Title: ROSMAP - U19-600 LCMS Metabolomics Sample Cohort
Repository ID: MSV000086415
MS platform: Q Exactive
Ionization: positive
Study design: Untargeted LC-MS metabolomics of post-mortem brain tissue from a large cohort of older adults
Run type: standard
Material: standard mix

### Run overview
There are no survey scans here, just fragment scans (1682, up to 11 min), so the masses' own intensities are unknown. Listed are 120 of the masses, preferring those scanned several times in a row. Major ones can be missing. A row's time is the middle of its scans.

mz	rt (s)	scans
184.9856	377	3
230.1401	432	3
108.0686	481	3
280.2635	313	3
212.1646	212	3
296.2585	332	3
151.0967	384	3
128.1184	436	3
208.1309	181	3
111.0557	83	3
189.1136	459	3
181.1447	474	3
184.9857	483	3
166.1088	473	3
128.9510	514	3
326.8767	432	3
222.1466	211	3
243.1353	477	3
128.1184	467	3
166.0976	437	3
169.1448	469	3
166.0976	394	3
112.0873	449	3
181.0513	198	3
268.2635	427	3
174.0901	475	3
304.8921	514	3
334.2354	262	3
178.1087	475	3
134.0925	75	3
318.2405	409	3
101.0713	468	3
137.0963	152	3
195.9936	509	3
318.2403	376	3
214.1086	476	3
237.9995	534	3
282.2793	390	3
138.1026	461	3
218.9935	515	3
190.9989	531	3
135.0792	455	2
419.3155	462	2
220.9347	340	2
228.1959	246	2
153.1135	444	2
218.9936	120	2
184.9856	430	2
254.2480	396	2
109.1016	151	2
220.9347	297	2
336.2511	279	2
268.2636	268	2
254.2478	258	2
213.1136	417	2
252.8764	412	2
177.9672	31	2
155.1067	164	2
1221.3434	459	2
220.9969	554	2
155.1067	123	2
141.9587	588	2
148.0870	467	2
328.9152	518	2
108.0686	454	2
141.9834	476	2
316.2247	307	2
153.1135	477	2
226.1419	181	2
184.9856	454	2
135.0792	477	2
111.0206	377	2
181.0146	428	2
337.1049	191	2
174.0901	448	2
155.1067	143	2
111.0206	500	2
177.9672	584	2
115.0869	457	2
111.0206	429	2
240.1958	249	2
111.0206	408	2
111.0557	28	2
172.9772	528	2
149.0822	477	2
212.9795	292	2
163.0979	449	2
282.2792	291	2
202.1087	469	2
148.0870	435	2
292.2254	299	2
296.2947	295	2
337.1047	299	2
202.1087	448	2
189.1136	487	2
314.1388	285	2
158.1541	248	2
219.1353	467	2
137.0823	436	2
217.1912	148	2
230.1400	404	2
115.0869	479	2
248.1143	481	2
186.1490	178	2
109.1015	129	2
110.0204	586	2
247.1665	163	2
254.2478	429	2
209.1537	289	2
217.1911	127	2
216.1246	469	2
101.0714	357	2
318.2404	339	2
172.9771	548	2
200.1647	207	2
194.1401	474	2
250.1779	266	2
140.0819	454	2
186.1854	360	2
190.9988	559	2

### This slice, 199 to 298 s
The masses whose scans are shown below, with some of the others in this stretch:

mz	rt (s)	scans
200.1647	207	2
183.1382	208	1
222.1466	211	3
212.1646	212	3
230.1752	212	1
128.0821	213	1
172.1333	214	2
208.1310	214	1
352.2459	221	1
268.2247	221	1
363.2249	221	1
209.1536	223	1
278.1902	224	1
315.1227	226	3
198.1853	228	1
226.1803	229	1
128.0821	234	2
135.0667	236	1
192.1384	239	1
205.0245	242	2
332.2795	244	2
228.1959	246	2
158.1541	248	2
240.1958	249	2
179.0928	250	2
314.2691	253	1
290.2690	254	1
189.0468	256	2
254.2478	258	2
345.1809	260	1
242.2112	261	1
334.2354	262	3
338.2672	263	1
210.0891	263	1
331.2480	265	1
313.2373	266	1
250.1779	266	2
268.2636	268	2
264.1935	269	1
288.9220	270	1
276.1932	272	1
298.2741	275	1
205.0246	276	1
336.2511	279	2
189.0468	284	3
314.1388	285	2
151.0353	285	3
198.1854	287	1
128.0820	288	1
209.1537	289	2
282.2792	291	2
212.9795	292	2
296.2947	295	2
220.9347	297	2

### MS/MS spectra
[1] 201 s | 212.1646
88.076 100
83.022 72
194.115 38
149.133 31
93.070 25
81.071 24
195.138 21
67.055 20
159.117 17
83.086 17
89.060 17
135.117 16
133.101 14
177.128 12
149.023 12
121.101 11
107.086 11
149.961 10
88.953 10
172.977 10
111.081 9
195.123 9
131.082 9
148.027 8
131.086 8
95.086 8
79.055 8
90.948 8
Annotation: The ion is C12H22NO2+.
Peak assignments: m/z 67.055 C5H7+; m/z 79.055 C6H7+; m/z 81.071 C6H9+; m/z 83.086 C6H11+; m/z 93.070 C7H9+; m/z 95.086 C7H11+; m/z 107.086 C8H11+; m/z 111.081 C7H11O+; m/z 121.101 C9H13+ (loss of C3H9NO2); m/z 131.086 C10H11+; m/z 133.101 C10H13+; m/z 135.117 C10H15+ (loss of C2H7NO2); m/z 149.133 C11H17+ (loss of CH5NO2); m/z 159.117 C12H15+ (loss of 2 H2O + NH3); m/z 177.128 C12H17O+ (loss of H2O + NH3); m/z 195.138 C12H19O2+ (loss of NH3)

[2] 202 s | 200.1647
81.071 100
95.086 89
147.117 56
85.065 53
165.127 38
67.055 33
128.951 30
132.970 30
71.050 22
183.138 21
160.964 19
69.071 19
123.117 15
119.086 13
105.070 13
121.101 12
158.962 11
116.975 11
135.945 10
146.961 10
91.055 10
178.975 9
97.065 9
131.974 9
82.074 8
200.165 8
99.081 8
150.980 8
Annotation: The ion is C11H22NO2+.
Peak assignments: m/z 67.055 C5H7+; m/z 69.071 C5H9+; m/z 71.050 C4H7O+; m/z 81.071 C6H9+; m/z 85.065 C5H9O+; m/z 91.055 C7H7+; m/z 95.086 C7H11+; m/z 97.065 C6H9O+; m/z 99.081 C6H11O+; m/z 105.070 C8H9+; m/z 119.086 C9H11+; m/z 121.101 C9H13+; m/z 123.117 C9H15+ (loss of C2H7NO2); m/z 147.117 C11H15+ (loss of 2 H2O + NH3); m/z 165.127 C11H17O+ (loss of H2O + NH3); m/z 183.138 C11H19O2+ (loss of NH3); m/z 200.165 C11H22NO2+ precursor

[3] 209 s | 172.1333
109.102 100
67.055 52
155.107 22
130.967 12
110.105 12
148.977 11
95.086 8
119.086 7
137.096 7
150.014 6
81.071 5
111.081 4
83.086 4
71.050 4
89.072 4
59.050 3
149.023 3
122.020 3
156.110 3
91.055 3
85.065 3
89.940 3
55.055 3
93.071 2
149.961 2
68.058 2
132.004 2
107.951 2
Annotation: The ion is C9H18NO2+.
Peak assignments: m/z 67.055 C5H7+; m/z 71.050 C4H7O+; m/z 81.071 C6H9+ (loss of C3H9NO2); m/z 83.086 C6H11+ (loss of C3H7NO2); m/z 95.086 C7H11+ (loss of C2H7NO2); m/z 109.102 C8H13+ (loss of CH5NO2); m/z 111.081 C7H11O+ (loss of C2H7NO); m/z 119.086 C9H11+ (loss of 2 H2O + NH3); m/z 137.096 C9H13O+ (loss of H2O + NH3); m/z 155.107 C9H15O2+ (loss of NH3)

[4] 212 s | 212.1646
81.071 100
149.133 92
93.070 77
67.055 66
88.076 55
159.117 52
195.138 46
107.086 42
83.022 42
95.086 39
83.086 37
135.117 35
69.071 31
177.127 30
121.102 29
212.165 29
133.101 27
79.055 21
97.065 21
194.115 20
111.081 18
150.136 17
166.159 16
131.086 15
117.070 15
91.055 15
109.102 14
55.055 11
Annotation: The ion is C12H22NO2+.
Peak assignments: m/z 55.055 C4H7+; m/z 67.055 C5H7+; m/z 69.071 C5H9+; m/z 79.055 C6H7+; m/z 81.071 C6H9+; m/z 83.086 C6H11+; m/z 91.055 C7H7+; m/z 93.070 C7H9+; m/z 95.086 C7H11+; m/z 97.065 C6H9O+; m/z 107.086 C8H11+; m/z 109.102 C8H13+; m/z 111.081 C7H11O+; m/z 117.070 C9H9+; m/z 121.102 C9H13+ (loss of C3H9NO2); m/z 131.086 C10H11+; m/z 133.101 C10H13+; m/z 135.117 C10H15+ (loss of C2H7NO2); m/z 149.133 C11H17+ (loss of CH5NO2); m/z 159.117 C12H15+ (loss of 2 H2O + NH3); m/z 166.159 C11H20N+ (loss of CH2O2); m/z 177.127 C12H17O+ (loss of H2O + NH3); m/z 195.138 C12H19O2+ (loss of NH3); m/z 212.165 C12H22NO2+ precursor

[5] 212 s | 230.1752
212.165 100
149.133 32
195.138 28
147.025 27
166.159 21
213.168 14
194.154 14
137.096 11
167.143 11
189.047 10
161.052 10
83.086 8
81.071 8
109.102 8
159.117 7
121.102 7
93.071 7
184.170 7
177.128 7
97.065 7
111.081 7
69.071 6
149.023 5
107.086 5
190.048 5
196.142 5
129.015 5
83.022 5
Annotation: C12H24NO3+; most likely C12H23NO3 as [M+H]+. No structure assigned. Likely class: Fatty Acyls.
Possible structures for C12H23NO3 [M+H]+ (probability): 12-amino-12-oxododecanoic acid, NC(=O)CCCCCCCCCCC(=O)O (in silico) 0.21; not listed 0.79
Peak assignments: m/z 69.071 C5H9+; m/z 81.071 C6H9+; m/z 83.086 C6H11+; m/z 93.071 C7H9+; m/z 97.065 C6H9O+; m/z 107.086 C8H11+; m/z 109.102 C8H13+; m/z 111.081 C7H11O+; m/z 121.102 C9H13+; m/z 137.096 C9H13O+; m/z 149.133 C11H17+; m/z 159.117 C12H15+; m/z 166.159 C11H20N+ (loss of CH2O2 + H2O); m/z 167.143 C11H19O+ (loss of CH5NO2); m/z 177.128 C12H17O+ (loss of 2 H2O + NH3); m/z 184.170 C11H22NO+ (loss of CH2O2); m/z 194.154 C12H20NO+ (loss of 2 H2O); m/z 195.138 C12H19O2+ (loss of H2O + NH3); m/z 212.165 C12H22NO2+ (loss of H2O)

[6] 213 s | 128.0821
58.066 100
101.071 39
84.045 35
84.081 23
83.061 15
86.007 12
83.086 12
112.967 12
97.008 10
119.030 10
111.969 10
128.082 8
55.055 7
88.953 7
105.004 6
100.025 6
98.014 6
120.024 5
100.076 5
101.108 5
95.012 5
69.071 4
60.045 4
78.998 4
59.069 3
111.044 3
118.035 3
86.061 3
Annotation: C5H10N3O+; most likely C5H9N3O as [M+H]+. No structure assigned.
Peak assignments: m/z 55.055 C4H7+ (loss of CH3N3O); m/z 58.066 C3H8N+ (loss of C2H2N2O); m/z 83.061 C4H7N2+ (loss of CH3NO); m/z 84.045 C4H6NO+ (loss of CH4N2); m/z 101.071 C4H9N2O+ (loss of HCN); m/z 128.082 C5H10N3O+ precursor

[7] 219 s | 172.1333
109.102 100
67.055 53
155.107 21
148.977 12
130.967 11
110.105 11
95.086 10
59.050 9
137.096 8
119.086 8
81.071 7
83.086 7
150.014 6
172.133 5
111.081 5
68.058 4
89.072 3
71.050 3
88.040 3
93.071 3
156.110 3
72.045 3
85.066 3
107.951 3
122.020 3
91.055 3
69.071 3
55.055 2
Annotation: C9H18NO2+; most likely C9H14O2 as [M+NH4]+. No structure assigned.
Peak assignments: m/z 59.050 C3H7O+; m/z 67.055 C5H7+; m/z 81.071 C6H9+ (loss of C3H9NO2); m/z 83.086 C6H11+ (loss of C3H7NO2); m/z 95.086 C7H11+ (loss of C2H7NO2); m/z 109.102 C8H13+ (loss of CH5NO2); m/z 111.081 C7H11O+ (loss of C2H7NO); m/z 119.086 C9H11+ (loss of 2 H2O + NH3); m/z 137.096 C9H13O+ (loss of H2O + NH3); m/z 155.107 C9H15O2+ (loss of NH3); m/z 172.133 C9H18NO2+ precursor

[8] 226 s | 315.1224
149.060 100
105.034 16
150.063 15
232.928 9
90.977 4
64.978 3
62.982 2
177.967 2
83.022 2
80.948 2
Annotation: Candidate ion formulas, none certain: C18H19O5+ 0.30. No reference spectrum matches.

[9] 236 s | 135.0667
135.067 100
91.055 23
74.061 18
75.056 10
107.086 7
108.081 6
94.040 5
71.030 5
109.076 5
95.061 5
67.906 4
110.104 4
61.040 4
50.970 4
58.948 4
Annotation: Tentative composition C6H7N4+.

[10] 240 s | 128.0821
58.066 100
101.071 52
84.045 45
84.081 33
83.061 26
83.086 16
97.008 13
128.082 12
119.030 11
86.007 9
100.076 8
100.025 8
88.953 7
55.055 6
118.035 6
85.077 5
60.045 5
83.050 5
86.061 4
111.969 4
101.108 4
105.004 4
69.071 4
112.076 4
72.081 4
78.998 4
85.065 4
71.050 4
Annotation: C5H10N3O+; most likely C5H9N3O as [M+H]+. No structure assigned.
Peak assignments: m/z 55.055 C4H7+ (loss of CH3N3O); m/z 58.066 C3H8N+ (loss of C2H2N2O); m/z 60.045 C2H6NO+ (loss of C3H4N2); m/z 72.081 C4H10N+ (loss of CN2O); m/z 83.061 C4H7N2+ (loss of CH3NO); m/z 84.045 C4H6NO+ (loss of CH4N2); m/z 85.077 C4H9N2+ (loss of HNCO); m/z 86.061 C4H8NO+ (loss of CH2N2); m/z 101.071 C4H9N2O+ (loss of HCN); m/z 128.082 C5H10N3O+ precursor

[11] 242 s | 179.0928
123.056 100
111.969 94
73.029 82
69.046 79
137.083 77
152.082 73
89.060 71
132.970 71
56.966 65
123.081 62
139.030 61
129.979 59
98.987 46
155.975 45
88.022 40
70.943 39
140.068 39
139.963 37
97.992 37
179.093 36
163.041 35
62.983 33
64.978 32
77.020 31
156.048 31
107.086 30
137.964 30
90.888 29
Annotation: Precursor loses HCN to 152.082, C2H2O to 137.083. Fragments with one fitting formula: 152.082 C7H10N3O+, 137.083 C6H9N4+, 123.081 C8H11O+, 123.056 C6H7N2O+, 107.086 C8H11+, 89.060 C4H9O2+. Commonly read as 89.060 (polyethylene glycol unit), though other structures fit. No formula scored well. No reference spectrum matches.

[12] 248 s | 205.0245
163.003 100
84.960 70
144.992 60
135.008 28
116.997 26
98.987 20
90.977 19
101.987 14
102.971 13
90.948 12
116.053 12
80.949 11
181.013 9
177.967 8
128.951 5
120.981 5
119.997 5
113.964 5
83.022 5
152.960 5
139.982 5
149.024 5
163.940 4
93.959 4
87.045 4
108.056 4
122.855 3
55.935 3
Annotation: Reads as inorganic or metal-containing ion.

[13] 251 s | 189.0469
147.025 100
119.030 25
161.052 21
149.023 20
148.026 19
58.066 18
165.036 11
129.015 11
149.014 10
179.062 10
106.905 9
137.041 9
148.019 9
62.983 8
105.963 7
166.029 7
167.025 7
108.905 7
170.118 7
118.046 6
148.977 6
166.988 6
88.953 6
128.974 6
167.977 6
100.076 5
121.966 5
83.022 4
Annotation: Precursor loses CO to 161.052. No formula scored well. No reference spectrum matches.

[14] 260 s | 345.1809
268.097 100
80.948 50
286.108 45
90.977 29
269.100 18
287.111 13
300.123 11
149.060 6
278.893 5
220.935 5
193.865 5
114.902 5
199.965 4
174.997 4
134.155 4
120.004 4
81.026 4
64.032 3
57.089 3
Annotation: Precursor loses C2H7N to 300.123, C3H9N to 286.108. No formula scored well. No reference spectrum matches.

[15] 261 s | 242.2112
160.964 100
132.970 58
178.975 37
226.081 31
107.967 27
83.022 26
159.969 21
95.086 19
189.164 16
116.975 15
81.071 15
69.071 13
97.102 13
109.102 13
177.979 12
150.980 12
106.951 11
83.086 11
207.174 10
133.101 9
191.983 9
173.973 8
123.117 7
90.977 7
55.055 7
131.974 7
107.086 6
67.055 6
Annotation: The ion is C14H28NO2+. This scan alone may not settle the call. Much of the strong signal is not assigned to this ion.

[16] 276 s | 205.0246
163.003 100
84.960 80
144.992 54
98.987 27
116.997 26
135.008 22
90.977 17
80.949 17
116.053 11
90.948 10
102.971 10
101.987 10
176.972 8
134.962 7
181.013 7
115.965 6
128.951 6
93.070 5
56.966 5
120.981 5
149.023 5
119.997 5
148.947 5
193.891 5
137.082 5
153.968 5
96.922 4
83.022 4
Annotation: Reads as inorganic or metal-containing ion.

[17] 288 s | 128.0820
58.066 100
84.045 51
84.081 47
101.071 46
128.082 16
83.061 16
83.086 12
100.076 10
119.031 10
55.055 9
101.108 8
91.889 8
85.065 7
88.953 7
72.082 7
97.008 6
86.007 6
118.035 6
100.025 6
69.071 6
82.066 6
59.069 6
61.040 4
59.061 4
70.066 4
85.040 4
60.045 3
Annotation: C5H10N3O+; most likely C5H9N3O as [M+H]+. No structure assigned.
Peak assignments: m/z 55.055 C4H7+ (loss of CH3N3O); m/z 58.066 C3H8N+ (loss of C2H2N2O); m/z 59.061 C2H7N2+ (loss of C3H3NO); m/z 70.066 C4H8N+ (loss of CH2N2O); m/z 72.082 C4H10N+ (loss of CN2O); m/z 83.061 C4H7N2+ (loss of CH3NO); m/z 84.045 C4H6NO+ (loss of CH4N2); m/z 101.071 C4H9N2O+ (loss of HCN); m/z 128.082 C5H10N3O+ precursor

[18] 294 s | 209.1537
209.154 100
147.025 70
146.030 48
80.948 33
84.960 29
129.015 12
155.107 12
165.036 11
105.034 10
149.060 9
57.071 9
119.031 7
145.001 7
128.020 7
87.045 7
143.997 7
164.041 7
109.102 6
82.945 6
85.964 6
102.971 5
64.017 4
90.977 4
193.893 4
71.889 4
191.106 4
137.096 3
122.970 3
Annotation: Tentative composition C13H21O2+. This scan alone may not settle the call. Much of the strong signal is not assigned to this ion.

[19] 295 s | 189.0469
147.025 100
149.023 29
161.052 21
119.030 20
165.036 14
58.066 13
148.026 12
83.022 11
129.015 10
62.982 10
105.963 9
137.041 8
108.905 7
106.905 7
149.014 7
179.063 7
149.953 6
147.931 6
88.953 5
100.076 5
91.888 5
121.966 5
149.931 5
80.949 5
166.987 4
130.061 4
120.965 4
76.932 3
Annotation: Precursor loses CO to 161.052. No formula scored well. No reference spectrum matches.

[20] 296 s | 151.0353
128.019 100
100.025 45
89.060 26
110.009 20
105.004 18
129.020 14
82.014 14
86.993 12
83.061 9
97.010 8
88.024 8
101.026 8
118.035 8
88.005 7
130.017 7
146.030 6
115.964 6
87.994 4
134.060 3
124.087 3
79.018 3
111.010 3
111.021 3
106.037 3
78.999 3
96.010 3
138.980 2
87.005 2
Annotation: Probably not a sample metabolite as such: magnesium adduct ion, MgC5H7N2O2+.

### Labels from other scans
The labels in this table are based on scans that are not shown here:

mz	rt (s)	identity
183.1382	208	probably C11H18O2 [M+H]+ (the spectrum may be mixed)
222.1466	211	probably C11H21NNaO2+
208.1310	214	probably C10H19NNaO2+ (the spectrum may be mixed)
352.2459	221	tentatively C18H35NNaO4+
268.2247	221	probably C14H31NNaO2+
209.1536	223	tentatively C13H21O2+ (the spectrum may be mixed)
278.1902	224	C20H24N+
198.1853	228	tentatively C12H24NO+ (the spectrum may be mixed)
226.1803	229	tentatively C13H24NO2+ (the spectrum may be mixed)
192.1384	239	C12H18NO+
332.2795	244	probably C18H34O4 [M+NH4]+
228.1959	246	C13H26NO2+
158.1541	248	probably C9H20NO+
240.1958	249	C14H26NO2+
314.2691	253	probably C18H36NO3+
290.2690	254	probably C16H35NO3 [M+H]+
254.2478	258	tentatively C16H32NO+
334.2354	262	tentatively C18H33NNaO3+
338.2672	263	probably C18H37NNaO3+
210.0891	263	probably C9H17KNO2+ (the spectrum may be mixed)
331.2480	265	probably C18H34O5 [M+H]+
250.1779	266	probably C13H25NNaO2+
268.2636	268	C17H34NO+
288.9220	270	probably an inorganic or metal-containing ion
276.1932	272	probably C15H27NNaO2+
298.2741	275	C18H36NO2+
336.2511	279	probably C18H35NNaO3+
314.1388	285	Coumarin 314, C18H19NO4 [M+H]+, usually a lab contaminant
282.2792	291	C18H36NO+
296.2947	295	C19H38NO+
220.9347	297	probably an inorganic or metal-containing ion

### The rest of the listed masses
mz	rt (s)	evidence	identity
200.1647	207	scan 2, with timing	probably [M+NH4]+ of the molecule that gives 183.1382 (C11H18O2)
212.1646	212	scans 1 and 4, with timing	probably [M+H-H2O]+ of the molecule that gives 230.1752 (C12H23NO3)
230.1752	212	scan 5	probably C12H23NO3 [M+H]+
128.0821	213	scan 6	probably C5H9N3O [M+H]+
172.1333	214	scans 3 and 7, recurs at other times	probably C9H14O2 [M+NH4]+ (perhaps background, or a peak's tail)
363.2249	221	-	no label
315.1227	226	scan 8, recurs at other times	no label (perhaps background, or a peak's tail)
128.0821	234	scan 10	probably C5H9N3O [M+H]+
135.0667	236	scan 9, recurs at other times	tentatively C6H7N4+ (perhaps background, or a peak's tail)
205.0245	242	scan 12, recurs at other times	probably an inorganic or metal-containing ion (perhaps background, or a peak's tail)
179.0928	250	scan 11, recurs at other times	no label (perhaps background, or a peak's tail)
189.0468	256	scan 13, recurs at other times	no label (perhaps background, or a peak's tail)
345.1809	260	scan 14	no label
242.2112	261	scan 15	probably C14H28NO2+ (the spectrum may be mixed)
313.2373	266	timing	probably [M+H-H2O]+ of the molecule that gives 331.2480 (C18H34O5)
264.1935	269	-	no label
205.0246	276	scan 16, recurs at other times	probably an inorganic or metal-containing ion (perhaps background, or a peak's tail)
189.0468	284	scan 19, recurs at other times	no label (perhaps background, or a peak's tail)
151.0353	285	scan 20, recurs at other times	probably a magnesium adduct ion (perhaps background, or a peak's tail)
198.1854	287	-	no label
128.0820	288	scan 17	probably C5H9N3O [M+H]+
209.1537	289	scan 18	tentatively C13H21O2+ (the spectrum may be mixed)
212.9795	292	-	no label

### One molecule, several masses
- At 208 s, 2 masses probably come from one molecule, C11H18O2: 183.1382 [M+H]+ and 200.1647 [M+NH4]+.
- At 212 s, 2 masses probably come from one molecule, C12H23NO3: 230.1752 [M+H]+ and 212.1646 [M+H-H2O]+.
- At 265 s, 2 masses probably come from one molecule, C18H34O5: 331.2480 [M+H]+ and 313.2373 [M+H-H2O]+.